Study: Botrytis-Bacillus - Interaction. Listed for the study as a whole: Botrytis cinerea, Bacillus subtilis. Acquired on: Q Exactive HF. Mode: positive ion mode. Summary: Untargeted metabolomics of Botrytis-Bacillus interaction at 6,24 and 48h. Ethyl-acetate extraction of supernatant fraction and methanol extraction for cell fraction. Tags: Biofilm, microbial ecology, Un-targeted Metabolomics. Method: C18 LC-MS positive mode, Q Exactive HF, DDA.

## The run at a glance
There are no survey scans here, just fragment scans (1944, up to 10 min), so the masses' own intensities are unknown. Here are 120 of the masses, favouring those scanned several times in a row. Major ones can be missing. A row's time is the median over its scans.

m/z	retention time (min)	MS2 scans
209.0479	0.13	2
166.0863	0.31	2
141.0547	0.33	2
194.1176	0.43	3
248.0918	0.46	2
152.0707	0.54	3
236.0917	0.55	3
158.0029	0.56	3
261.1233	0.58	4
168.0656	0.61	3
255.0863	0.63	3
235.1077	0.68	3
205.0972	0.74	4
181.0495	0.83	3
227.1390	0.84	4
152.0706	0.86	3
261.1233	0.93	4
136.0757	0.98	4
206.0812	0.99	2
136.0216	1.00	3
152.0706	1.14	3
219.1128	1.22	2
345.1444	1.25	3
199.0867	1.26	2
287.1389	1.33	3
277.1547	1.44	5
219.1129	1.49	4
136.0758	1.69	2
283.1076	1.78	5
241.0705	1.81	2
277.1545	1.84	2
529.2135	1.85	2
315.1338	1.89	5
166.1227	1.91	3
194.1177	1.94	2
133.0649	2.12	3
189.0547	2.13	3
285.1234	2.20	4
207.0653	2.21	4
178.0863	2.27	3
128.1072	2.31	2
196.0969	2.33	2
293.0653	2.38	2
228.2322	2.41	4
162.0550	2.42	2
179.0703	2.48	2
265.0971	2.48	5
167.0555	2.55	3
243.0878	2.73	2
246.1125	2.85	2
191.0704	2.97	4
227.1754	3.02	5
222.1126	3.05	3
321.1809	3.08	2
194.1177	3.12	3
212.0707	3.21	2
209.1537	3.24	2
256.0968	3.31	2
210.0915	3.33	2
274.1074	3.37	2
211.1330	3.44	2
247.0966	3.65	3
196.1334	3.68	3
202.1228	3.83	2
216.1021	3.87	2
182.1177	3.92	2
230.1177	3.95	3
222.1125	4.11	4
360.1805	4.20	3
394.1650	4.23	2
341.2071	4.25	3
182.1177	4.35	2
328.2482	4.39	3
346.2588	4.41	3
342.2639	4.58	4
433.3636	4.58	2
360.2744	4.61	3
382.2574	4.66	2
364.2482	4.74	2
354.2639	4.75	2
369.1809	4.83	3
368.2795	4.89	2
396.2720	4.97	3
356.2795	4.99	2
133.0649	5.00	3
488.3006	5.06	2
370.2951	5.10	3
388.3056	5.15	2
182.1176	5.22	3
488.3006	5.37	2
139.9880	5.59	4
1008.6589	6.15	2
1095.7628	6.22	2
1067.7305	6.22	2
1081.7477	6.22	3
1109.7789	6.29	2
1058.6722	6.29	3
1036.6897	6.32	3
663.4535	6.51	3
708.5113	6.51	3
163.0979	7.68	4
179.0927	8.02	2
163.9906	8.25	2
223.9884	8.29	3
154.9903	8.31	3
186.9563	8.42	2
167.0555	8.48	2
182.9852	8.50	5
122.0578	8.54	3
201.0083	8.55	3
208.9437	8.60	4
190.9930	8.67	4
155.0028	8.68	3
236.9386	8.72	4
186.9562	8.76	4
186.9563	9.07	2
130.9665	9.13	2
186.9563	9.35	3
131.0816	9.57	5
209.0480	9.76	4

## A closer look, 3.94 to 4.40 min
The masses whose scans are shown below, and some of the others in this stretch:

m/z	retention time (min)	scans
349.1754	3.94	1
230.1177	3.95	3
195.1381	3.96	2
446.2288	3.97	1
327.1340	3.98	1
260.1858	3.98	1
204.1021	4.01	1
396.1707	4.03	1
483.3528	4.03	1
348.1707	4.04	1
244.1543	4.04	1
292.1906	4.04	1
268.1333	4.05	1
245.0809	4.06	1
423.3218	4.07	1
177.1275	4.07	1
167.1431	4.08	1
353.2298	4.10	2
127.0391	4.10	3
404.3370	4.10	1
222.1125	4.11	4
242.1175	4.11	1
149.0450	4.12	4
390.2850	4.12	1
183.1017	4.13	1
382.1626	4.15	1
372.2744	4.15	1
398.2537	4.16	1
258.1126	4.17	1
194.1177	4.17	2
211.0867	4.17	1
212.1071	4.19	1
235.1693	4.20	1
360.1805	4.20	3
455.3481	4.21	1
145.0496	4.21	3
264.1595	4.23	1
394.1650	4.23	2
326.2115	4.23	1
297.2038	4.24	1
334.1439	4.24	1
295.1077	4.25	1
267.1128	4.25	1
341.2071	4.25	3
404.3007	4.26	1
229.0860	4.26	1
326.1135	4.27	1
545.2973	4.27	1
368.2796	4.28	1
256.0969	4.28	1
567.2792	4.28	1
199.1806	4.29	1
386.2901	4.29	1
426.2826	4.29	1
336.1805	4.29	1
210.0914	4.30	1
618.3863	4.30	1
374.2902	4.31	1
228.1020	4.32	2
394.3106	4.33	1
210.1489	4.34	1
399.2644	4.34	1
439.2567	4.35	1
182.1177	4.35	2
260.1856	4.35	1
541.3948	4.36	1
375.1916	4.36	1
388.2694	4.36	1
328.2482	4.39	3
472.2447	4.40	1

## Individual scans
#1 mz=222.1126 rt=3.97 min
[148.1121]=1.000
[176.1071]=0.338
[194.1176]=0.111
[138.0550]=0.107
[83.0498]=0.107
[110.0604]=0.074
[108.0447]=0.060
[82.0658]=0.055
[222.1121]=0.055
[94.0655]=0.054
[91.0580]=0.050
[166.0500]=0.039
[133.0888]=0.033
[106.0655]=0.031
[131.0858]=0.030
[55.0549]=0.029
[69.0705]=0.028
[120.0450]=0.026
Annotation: C12H16NO3+; most likely C12H15NO3 as [M+H]+. No structure assigned. (p = 0.93).
Possible structures for C12H15NO3 [M+H]+ (probability):
  21% CCC(C)C1C(=O)OCc2ccc(C=O)n21
  12% CC(C)CC1C(=O)OCc2ccc(C=O)n21
  3% Cc1ccc(C=O)n1C1C(=O)OC(C)C1C (in silico)
  64% other
Peak formulas, by exact mass:
  82.0658: C5H8N+
  83.0498: C5H7O+
  94.0655: C6H8N+
  108.0447: C6H6NO+
  110.0604: C6H8NO+
  138.0550: C7H8NO2+ loss of C5H8O
  148.1121: C10H14N+ loss of C2H2O3
  176.1071: C11H14NO+ loss of CH2O2
  194.1176: C11H16NO2+ loss of CO
  222.1121: C12H16NO3+ precursor

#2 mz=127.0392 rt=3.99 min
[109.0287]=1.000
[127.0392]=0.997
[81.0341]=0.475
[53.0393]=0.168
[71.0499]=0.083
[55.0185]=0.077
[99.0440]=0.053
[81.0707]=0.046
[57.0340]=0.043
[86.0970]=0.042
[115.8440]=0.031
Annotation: The ion is C6H7O3+. (p = 1.00).
Peak formulas, by exact mass:
  53.0393: C4H5+ loss of C2H2O3
  55.0185: C3H3O+ loss of C3H4O2
  57.0340: C3H5O+ loss of C3H2O2
  71.0499: C4H7O+ loss of C2O2
  81.0341: C5H5O+ loss of CH2O2
  99.0440: C5H7O2+ loss of CO
  109.0287: C6H5O2+ loss of H2O
  127.0392: C6H7O3+ precursor

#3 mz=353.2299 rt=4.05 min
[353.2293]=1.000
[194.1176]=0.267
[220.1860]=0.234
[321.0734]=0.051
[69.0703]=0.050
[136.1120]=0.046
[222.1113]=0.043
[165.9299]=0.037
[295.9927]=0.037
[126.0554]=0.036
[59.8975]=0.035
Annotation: By mass alone: 136.1120 C9H14N+, 126.0554 C6H8NO2+, 69.0703 C5H9+. Formula: undetermined. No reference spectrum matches.

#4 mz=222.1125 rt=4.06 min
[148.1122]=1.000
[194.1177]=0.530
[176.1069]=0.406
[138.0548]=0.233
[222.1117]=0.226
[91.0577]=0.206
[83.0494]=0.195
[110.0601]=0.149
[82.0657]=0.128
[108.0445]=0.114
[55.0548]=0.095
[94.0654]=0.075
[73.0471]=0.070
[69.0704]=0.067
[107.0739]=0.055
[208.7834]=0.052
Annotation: The ion is C12H16NO3+. (p = 1.00).
Peak formulas, by exact mass:
  55.0548: C4H7+
  69.0704: C5H9+
  82.0657: C5H8N+
  83.0494: C5H7O+
  94.0654: C6H8N+
  108.0445: C6H6NO+
  110.0601: C6H8NO+
  138.0548: C7H8NO2+ loss of C5H8O
  148.1122: C10H14N+ loss of C2H2O3
  176.1069: C11H14NO+ loss of CH2O2
  194.1177: C11H16NO2+ loss of CO
  222.1117: C12H16NO3+ precursor

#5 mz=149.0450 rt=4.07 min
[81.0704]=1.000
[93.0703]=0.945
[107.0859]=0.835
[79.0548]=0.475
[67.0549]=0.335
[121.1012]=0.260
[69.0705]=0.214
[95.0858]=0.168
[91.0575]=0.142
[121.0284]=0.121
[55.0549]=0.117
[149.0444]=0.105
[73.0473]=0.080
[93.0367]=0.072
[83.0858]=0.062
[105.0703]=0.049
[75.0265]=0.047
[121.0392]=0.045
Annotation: By mass alone: 79.0548 C6H7+. Formula: undetermined. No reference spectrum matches.

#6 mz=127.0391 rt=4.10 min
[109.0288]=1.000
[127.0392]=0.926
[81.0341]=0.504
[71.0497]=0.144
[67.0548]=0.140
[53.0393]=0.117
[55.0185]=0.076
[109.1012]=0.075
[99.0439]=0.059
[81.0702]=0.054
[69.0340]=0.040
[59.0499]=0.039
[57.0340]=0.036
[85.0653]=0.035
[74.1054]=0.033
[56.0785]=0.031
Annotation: The ion is C6H7O3+. (p = 1.00).
Peak formulas, by exact mass:
  53.0393: C4H5+ loss of C2H2O3
  55.0185: C3H3O+ loss of C3H4O2
  69.0340: C4H5O+ loss of C2H2O2
  71.0497: C4H7O+ loss of C2O2
  81.0341: C5H5O+ loss of CH2O2
  99.0439: C5H7O2+ loss of CO
  109.0288: C6H5O2+ loss of H2O
  127.0392: C6H7O3+ precursor

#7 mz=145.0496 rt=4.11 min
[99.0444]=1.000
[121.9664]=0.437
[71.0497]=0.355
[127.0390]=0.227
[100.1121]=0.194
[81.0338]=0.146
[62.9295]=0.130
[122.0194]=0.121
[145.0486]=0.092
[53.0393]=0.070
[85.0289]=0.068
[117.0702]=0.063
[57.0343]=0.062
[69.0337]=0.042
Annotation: The ion is C6H9O4+. May be an in-source fragment. (p = 1.00).
Peak formulas, by exact mass:
  53.0393: C4H5+ loss of C2H4O4
  57.0343: C3H5O+ loss of C3H4O3
  69.0337: C4H5O+ loss of C2H4O3
  71.0497: C4H7O+ loss of C2H2O3
  81.0338: C5H5O+ loss of CH2O2 + H2O
  85.0289: C4H5O2+ loss of C2H4O2
  99.0444: C5H7O2+ loss of CH2O2
  127.0390: C6H7O3+ loss of H2O
  145.0486: C6H9O4+ precursor

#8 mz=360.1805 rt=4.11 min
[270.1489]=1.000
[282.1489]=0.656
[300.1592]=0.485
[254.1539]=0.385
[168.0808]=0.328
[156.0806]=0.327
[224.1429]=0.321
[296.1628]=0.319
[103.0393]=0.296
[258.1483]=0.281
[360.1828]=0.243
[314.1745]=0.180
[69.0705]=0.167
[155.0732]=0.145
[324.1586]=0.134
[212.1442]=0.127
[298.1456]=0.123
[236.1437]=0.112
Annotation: C20H26NO5+; most likely C20H25NO5 as [M+H]+. No structure assigned. (p = 0.98).
Peak formulas, by exact mass:
  69.0705: C5H9+
  103.0393: C4H7O3+
  155.0732: C11H9N+•
  156.0806: C11H10N+
  168.0808: C12H10N+
  212.1442: C15H18N+
  224.1429: C16H18N+
  236.1437: C17H18N+
  254.1539: C17H20NO+
  270.1489: C17H20NO2+ loss of C3H6O3
  282.1489: C18H20NO2+ loss of C2H6O3
  296.1628: C16H24O5+•
  300.1592: C18H22NO3+ loss of C2H4O2
  360.1828: C20H26NO5+ precursor

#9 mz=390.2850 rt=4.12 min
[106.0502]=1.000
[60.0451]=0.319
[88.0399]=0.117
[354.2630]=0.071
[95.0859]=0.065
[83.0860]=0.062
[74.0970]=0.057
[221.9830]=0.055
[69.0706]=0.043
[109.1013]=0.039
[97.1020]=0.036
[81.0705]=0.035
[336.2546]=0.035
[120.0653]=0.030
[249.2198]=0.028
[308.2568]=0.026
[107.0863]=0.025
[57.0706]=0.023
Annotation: C20H40NO6+; most likely C20H39NO6 as [M+H]+. No structure assigned. (p = 0.95).
Peak formulas, by exact mass:
  60.0451: C2H6NO+
  69.0706: C5H9+
  74.0970: C4H12N+
  83.0860: C6H11+
  88.0399: C3H6NO2+
  95.0859: C7H11+
  106.0502: C3H8NO3+

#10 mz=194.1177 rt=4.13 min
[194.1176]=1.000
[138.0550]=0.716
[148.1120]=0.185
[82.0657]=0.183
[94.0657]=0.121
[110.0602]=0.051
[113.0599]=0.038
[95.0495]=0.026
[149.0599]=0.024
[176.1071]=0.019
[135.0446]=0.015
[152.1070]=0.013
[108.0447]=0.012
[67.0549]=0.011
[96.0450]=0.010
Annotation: The ion is C11H16NO2+. May be an in-source fragment. (p = 1.00).
Peak formulas, by exact mass:
  82.0657: C5H8N+
  94.0657: C6H8N+
  110.0602: C6H8NO+ loss of C5H8O
  113.0599: C6H9O2+ loss of C5H7N
  138.0550: C7H8NO2+ loss of C4H8
  148.1120: C10H14N+ loss of CH2O2
  194.1176: C11H16NO2+ precursor

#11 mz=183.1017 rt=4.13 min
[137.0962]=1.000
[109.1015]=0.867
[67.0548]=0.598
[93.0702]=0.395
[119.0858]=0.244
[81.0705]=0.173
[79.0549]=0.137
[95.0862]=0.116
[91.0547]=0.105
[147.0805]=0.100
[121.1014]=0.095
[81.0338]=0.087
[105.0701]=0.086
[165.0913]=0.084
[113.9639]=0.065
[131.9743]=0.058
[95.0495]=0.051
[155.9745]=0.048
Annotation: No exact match. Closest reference: Azelaic acid, O=C(O)CCCCCCCC(=O)O ([M+H-H2O]+ 171.1016), shifted by +12.0000 (+C). That gives C10H15O3+. The formula is firmer than the structure.
Peak formulas, by exact mass:
  67.0548: C5H7+
  79.0549: C6H7+
  81.0338: C5H5O+
  81.0705: C6H9+
  91.0547: C7H7+ loss of C3H8O3
  93.0702: C7H9+ loss of C3H6O3
  95.0495: C6H7O+ loss of C4H8O2
  95.0862: C7H11+ loss of C3H4O3
  105.0701: C8H9+ loss of C2H6O3
  109.1015: C8H13+ loss of C2H2O3
  119.0858: C9H11+ loss of CH2O2 + H2O
  137.0962: C9H13O+ loss of CH2O2
  147.0805: C10H11O+ loss of 2 H2O

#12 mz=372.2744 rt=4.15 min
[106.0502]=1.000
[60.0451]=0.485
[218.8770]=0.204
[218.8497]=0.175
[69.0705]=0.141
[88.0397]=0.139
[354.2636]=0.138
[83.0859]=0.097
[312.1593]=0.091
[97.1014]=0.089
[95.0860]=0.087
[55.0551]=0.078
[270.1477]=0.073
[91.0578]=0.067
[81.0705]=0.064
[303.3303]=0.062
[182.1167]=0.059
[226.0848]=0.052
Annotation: The ion is C20H38NO5+. (p = 1.00).
Peak formulas, by exact mass:
  55.0551: C4H7+
  60.0451: C2H6NO+
  69.0705: C5H9+
  81.0705: C6H9+
  83.0859: C6H11+
  88.0397: C3H6NO2+
  95.0860: C7H11+
  97.1014: C7H13+
  106.0502: C3H8NO3+
  354.2636: C20H36NO4+ loss of H2O

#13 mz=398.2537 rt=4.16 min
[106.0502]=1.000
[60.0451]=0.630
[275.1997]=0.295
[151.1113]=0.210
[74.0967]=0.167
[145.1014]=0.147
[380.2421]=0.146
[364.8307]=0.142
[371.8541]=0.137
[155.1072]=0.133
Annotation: C21H36NO6+; most likely C21H35NO6 as [M+H]+. No structure assigned. (p = 0.92).
Peak formulas, by exact mass:
  60.0451: C2H6NO+
  74.0967: C4H12N+
  106.0502: C3H8NO3+
  145.1014: C11H13+
  151.1113: C10H15O+
  155.1072: C9H15O2+

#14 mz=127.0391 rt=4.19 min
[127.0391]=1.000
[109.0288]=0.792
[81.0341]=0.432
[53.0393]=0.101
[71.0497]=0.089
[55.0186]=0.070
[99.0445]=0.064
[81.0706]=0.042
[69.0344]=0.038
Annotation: The ion is C6H7O3+. (p = 1.00).
Peak formulas, by exact mass:
  53.0393: C4H5+ loss of C2H2O3
  55.0186: C3H3O+ loss of C3H4O2
  69.0344: C4H5O+ loss of C2H2O2
  71.0497: C4H7O+ loss of C2O2
  81.0341: C5H5O+ loss of CH2O2
  99.0445: C5H7O2+ loss of CO
  109.0288: C6H5O2+ loss of H2O
  127.0391: C6H7O3+ precursor

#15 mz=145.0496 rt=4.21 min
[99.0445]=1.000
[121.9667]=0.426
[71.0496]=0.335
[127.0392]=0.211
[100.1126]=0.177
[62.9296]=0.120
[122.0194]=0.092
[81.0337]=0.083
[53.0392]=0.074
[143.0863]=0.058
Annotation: The ion is C6H9O4+. May be an in-source fragment. (p = 1.00).
Peak formulas, by exact mass:
  53.0392: C4H5+ loss of C2H4O4
  71.0496: C4H7O+ loss of C2H2O3
  81.0337: C5H5O+ loss of CH2O2 + H2O
  99.0445: C5H7O2+ loss of CH2O2
  127.0392: C6H7O3+ loss of H2O

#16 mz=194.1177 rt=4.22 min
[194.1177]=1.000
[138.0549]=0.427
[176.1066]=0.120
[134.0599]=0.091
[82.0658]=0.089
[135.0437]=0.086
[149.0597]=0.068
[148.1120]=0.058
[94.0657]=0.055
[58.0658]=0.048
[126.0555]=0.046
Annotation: The ion is C11H16NO2+. May be an in-source fragment. (p = 1.00).
Peak formulas, by exact mass:
  58.0658: C3H8N+
  82.0658: C5H8N+
  94.0657: C6H8N+
  126.0555: C6H8NO2+ loss of C5H8
  134.0599: C8H8NO+ loss of C3H8O
  135.0437: C8H7O2+ loss of C3H9N
  138.0549: C7H8NO2+ loss of C4H8
  148.1120: C10H14N+ loss of CH2O2
  149.0597: C9H9O2+ loss of C2H7N
  176.1066: C11H14NO+ loss of H2O
  194.1177: C11H16NO2+ precursor

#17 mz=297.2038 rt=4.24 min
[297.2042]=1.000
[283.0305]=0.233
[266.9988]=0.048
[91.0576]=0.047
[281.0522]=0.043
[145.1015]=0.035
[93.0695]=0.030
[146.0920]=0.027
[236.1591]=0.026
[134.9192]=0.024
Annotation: Best ion formula, uncertain: C15H30NaO4+.

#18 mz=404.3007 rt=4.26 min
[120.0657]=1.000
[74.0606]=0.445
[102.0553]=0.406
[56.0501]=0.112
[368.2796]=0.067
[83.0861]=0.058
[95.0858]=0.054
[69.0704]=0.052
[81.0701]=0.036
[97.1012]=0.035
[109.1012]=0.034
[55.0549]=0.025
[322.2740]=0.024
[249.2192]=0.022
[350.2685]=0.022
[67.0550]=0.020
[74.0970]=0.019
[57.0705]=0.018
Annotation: C21H42NO6+; most likely C21H41NO6 as [M+H]+. No structure assigned. (p = 0.97).
Peak formulas, by exact mass:
  56.0501: C3H6N+
  69.0704: C5H9+
  74.0606: C3H8NO+
  83.0861: C6H11+
  95.0858: C7H11+
  102.0553: C4H8NO2+
  120.0657: C4H10NO3+
  368.2796: C21H38NO4+ loss of 2 H2O

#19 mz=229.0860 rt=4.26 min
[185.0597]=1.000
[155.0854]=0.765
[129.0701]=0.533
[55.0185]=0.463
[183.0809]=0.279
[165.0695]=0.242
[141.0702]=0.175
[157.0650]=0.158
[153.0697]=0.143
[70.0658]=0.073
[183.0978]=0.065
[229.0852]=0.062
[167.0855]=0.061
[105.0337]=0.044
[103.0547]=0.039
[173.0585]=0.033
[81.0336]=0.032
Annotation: The ion is C14H13O3+. (p = 1.00).
Peak formulas, by exact mass:
  55.0185: C3H3O+
  105.0337: C7H5O+
  129.0701: C10H9+
  141.0702: C11H9+ loss of C3H4O3
  153.0697: C12H9+ loss of C2H4O3
  155.0854: C12H11+ loss of C2H2O3
  157.0650: C11H9O+ loss of C3H4O2
  165.0695: C13H9+ loss of CH2O2 + H2O
  167.0855: C13H11+ loss of CH2O3
  183.0809: C13H11O+ loss of CH2O2
  185.0597: C12H9O2+ loss of C2H4O
  229.0852: C14H13O3+ precursor

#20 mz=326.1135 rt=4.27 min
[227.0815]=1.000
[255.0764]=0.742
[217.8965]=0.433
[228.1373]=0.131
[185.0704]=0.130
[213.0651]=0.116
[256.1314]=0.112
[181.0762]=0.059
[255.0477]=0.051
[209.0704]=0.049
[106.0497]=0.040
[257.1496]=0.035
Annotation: C17H16N3O4+; most likely C17H15N3O4 as [M+H]+. No structure assigned. (p = 0.97). Likely class: Harmala alkaloids.
Possible structures for C17H15N3O4 [M+H]+ (probability):
  21% CC(=O)c1nc(C(=O)NC(C)C(=O)O)cc2c1[nH]c1ccccc12 (in silico)
  79% other
Peak formulas, by exact mass:
  181.0762: C12H9N2+
  185.0704: C11H9N2O+
  209.0704: C13H9N2O+
  227.0815: C13H11N2O2+ loss of C4H5NO2
  255.0764: C14H11N2O3+ loss of C3H5NO

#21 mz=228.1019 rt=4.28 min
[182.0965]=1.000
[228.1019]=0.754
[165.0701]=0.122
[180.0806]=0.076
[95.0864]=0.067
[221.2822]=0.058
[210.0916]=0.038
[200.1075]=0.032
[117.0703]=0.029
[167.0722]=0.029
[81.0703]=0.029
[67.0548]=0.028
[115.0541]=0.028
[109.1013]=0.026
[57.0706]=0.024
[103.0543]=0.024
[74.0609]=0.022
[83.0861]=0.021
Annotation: The ion is C14H14NO2+. (p = 1.00).
Peak formulas, by exact mass:
  165.0701: C13H9+ loss of CH5NO2
  180.0806: C13H10N+ loss of CH4O2
  182.0965: C13H12N+ loss of CH2O2
  228.1019: C14H14NO2+ precursor

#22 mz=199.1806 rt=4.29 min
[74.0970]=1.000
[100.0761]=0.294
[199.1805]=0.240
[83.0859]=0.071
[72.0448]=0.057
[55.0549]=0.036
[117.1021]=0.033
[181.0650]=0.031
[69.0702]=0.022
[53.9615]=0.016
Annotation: C11H23N2O+; most likely C11H22N2O as [M+H]+. No structure assigned. (p = 0.96). Likely class: Organic carbonic acids and derivatives.
Possible structures for C11H22N2O [M+H]+ (probability):
  20% 3-cyclohexyl-1,1-diethylurea, CCN(CC)C(=O)NC1CCCCC1
  80% other
Peak formulas, by exact mass:
  72.0448: C3H6NO+
  74.0970: C4H12N+
  83.0859: C6H11+
  100.0761: C5H10NO+ loss of C6H13N
  199.1805: C11H23N2O+ precursor

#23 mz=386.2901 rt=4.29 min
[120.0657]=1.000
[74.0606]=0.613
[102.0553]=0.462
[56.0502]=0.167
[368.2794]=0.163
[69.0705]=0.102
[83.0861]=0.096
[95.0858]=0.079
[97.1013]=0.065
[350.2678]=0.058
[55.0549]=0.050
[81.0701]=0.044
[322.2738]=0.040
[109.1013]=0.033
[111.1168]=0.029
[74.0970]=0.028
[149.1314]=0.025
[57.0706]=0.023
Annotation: Appears at about the same time as scan 18, and together they fit one molecule, C21H41NO6, as [M+H]+ there and [M+H-H2O]+ here. The ion is then C21H40NO5+.
Peak formulas, by exact mass:
  55.0549: C4H7+
  56.0502: C3H6N+
  57.0706: C4H9+
  69.0705: C5H9+
  74.0606: C3H8NO+
  81.0701: C6H9+
  83.0861: C6H11+
  95.0858: C7H11+
  97.1013: C7H13+
  102.0553: C4H8NO2+
  109.1013: C8H13+
  111.1168: C8H15+
  120.0657: C4H10NO3+
  322.2738: C20H36NO2+ loss of CH2O2 + H2O
  368.2794: C21H38NO4+ loss of H2O

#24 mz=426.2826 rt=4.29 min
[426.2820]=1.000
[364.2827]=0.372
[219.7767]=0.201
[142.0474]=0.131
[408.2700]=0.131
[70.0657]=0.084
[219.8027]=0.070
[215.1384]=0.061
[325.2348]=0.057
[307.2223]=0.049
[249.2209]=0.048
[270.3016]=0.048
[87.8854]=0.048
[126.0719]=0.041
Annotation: Appears at about the same time as scan 18, and the two masses fit one molecule, C21H41NO6, as [M+H]+ there and [M+Na]+ here. So this ion is probably C21H41NNaO6+.
Peak formulas, by exact mass:
  70.0657: C4H8N+
  142.0474: C4H9NNaO3+
  249.2209: C17H29O+
  325.2348: C17H34NaO4+
  364.2827: C20H39NNaO3+ loss of CH2O3
  426.2820: C21H41NNaO6+ precursor

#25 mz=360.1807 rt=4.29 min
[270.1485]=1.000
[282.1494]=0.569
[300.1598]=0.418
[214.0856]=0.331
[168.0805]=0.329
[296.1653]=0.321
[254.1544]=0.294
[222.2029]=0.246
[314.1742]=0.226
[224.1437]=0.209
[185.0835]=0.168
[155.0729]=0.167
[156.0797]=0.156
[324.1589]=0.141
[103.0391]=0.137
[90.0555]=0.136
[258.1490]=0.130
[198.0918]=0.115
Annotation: C20H26NO5+; most likely C20H25NO5 as [M+H]+. No structure assigned. (p = 0.97).
Peak formulas, by exact mass:
  90.0555: C3H8NO2+
  103.0391: C4H7O3+
  155.0729: C11H9N+•
  168.0805: C12H10N+
  185.0835: C12H11NO+•
  198.0918: C13H12NO+
  224.1437: C16H18N+
  254.1544: C17H20NO+
  258.1490: C16H20NO2+
  270.1485: C17H20NO2+ loss of C3H6O3
  282.1494: C18H20NO2+ loss of C2H6O3
  296.1653: C19H22NO2+ loss of CH2O2 + H2O
  300.1598: C18H22NO3+ loss of C2H4O2

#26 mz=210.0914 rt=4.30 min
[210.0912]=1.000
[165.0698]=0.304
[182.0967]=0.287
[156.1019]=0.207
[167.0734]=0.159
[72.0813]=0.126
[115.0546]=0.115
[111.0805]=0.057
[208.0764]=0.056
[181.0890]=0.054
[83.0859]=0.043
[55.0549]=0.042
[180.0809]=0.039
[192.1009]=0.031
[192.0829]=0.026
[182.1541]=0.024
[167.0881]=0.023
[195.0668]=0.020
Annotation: The ion is C14H12NO+. (p = 1.00).
Peak formulas, by exact mass:
  55.0549: C4H7+
  115.0546: C9H7+ loss of C5H5NO
  165.0698: C13H9+ loss of CH3NO
  167.0734: C12H9N+•
  180.0809: C13H10N+ loss of CH2O
  181.0890: C13H11N+•
  182.0967: C13H12N+ loss of CO
  210.0912: C14H12NO+ precursor

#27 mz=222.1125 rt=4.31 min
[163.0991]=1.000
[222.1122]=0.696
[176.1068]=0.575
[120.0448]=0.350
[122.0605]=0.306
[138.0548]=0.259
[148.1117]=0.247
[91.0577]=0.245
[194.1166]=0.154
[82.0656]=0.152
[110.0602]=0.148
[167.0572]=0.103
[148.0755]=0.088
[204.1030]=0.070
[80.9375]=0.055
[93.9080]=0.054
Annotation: The ion is C12H16NO3+. (p = 1.00).
Possible structures for C12H15NO3 [M+H]+ (probability):
  30% CCC(C)C1C(=O)OCc2ccc(C=O)n21
  16% CC(C)CC1C(=O)OCc2ccc(C=O)n21
  4% CCCCC1C(=O)OCc2ccc(C=O)n21
  50% other
Peak formulas, by exact mass:
  82.0656: C5H8N+
  110.0602: C6H8NO+
  120.0448: C7H6NO+
  122.0605: C7H8NO+
  138.0548: C7H8NO2+ loss of C5H8O
  148.0755: C9H10NO+ loss of C3H6O2
  148.1117: C10H14N+ loss of C2H2O3
  163.0991: C10H13NO+•
  167.0572: C8H9NO3+•
  176.1068: C11H14NO+ loss of CH2O2
  204.1030: C12H14NO2+ loss of H2O
  222.1122: C12H16NO3+ precursor

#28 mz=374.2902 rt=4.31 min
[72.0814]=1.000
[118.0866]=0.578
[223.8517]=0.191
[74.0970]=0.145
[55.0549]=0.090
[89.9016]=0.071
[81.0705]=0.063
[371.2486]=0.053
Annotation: The ion is C20H40NO5+. (p = 0.94). Likely class: Carboxylic acids and derivatives.
Peak formulas, by exact mass:
  55.0549: C4H7+
  72.0814: C4H10N+
  74.0970: C4H12N+
  81.0705: C6H9+
  118.0866: C5H12NO2+

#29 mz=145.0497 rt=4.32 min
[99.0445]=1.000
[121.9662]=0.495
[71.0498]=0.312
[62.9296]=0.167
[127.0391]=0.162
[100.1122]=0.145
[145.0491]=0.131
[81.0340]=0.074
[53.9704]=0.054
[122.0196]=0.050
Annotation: The ion is C6H9O4+. May be an in-source fragment. (p = 1.00).
Peak formulas, by exact mass:
  71.0498: C4H7O+ loss of C2H2O3
  81.0340: C5H5O+ loss of CH2O2 + H2O
  99.0445: C5H7O2+ loss of CH2O2
  127.0391: C6H7O3+ loss of H2O
  145.0491: C6H9O4+ precursor

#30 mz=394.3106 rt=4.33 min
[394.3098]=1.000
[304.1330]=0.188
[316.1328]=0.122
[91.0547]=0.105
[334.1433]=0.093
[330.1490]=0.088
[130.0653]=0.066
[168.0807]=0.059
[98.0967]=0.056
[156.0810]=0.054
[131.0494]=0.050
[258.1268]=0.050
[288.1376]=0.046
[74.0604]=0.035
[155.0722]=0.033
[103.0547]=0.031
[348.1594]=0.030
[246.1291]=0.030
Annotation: By mass alone: 156.0810 C11H10N+, 130.0653 C9H8N+, 103.0547 C8H7+, 98.0967 C6H12N+, 91.0547 C7H7+, 74.0604 C3H8NO+. Commonly read as 130.0653 (indole methylene), 91.0547 (benzyl or tropylium), though other structures fit. Formula: undetermined. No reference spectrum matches.

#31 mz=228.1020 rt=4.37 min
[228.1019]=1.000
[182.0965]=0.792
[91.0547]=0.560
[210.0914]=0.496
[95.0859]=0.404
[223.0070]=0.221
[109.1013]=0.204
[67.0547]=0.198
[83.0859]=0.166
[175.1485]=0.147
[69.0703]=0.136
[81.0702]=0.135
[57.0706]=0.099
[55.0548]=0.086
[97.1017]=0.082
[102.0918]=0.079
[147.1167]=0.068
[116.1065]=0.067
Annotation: The ion is C14H14NO2+. (p = 1.00).
Peak formulas, by exact mass:
  55.0548: C4H7+
  57.0706: C4H9+
  67.0547: C5H7+
  69.0703: C5H9+
  81.0702: C6H9+
  91.0547: C7H7+
  182.0965: C13H12N+ loss of CH2O2
  210.0914: C14H12NO+ loss of H2O
  228.1019: C14H14NO2+ precursor

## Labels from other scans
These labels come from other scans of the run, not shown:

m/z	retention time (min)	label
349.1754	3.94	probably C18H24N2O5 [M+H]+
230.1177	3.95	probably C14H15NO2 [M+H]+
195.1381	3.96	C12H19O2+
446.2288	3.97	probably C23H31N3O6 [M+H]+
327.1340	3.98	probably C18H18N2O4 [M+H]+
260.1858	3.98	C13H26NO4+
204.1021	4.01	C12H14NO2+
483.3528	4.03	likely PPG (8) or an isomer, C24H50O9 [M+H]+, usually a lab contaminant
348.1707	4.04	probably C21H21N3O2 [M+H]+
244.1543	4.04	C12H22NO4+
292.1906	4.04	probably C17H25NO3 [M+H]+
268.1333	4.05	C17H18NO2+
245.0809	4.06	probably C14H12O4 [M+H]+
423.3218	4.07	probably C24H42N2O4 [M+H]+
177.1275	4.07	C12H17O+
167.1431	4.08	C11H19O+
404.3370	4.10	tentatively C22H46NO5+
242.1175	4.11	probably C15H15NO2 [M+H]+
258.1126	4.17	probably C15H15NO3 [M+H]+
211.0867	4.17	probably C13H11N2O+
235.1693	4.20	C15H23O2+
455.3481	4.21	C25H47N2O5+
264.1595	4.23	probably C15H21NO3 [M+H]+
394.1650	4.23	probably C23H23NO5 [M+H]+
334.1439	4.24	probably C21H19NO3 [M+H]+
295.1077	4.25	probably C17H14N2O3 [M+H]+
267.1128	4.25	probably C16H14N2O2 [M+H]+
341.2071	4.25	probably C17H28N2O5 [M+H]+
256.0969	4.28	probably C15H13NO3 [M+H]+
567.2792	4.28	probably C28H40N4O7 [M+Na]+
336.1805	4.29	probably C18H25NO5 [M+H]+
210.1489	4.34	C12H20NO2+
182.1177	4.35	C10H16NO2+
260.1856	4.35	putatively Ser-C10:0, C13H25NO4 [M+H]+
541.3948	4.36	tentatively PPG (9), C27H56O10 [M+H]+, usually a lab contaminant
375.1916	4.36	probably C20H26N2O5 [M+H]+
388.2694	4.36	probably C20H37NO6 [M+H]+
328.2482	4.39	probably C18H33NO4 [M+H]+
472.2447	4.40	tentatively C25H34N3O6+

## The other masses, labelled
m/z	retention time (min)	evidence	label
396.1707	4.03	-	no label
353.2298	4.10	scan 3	no label
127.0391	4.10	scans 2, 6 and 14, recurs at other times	C6H7O3+ (perhaps background, or a peak's tail)
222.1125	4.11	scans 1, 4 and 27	probably C12H15NO3 [M+H]+
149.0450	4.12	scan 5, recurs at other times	no label (perhaps background, or a peak's tail)
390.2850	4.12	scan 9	probably C20H39NO6 [M+H]+
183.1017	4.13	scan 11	C10H15O3+
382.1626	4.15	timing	probably [M+Na]+ of the molecule that gives 360.1805 (C20H25NO5)
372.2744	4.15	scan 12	C20H38NO5+
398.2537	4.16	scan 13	probably C21H35NO6 [M+H]+
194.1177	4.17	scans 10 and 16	C11H16NO2+
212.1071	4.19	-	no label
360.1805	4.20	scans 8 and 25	probably C20H25NO5 [M+H]+
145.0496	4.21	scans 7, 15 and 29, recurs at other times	C6H9O4+ (perhaps background, or a peak's tail)
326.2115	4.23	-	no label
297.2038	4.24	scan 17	tentatively C15H30NaO4+
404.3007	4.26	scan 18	probably C21H41NO6 [M+H]+
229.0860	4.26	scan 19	C14H13O3+
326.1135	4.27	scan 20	probably C17H15N3O4 [M+H]+
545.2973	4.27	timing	probably [M+H]+ of the molecule that gives 567.2792 (C28H40N4O7)
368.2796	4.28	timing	probably [M+H-2H2O]+ of the molecule that gives 404.3007 (C21H41NO6)
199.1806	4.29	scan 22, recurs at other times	probably C11H22N2O [M+H]+ (perhaps background, or a peak's tail)
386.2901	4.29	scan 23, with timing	probably [M+H-H2O]+ of the molecule that gives 404.3007 (C21H41NO6)
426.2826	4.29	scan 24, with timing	probably [M+Na]+ of the molecule that gives 404.3007 (C21H41NO6)
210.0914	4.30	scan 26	C14H12NO+
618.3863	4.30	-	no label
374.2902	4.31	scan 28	C20H40NO5+
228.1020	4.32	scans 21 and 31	C14H14NO2+
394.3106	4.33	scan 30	no label
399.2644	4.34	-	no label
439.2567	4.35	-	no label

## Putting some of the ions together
- At 4.20 min, 2 masses probably come from one molecule, C20H25NO5: 360.1805 [M+H]+ and 382.1626 [M+Na]+.
- At 4.26 min, 4 masses probably come from one molecule, C21H41NO6: 404.3007 [M+H]+, 426.2826 [M+Na]+, 386.2901 [M+H-H2O]+ and 368.2796 [M+H-2H2O]+.
- At 4.28 min, 2 masses probably come from one molecule, C28H40N4O7: 567.2792 [M+Na]+ and 545.2973 [M+H]+.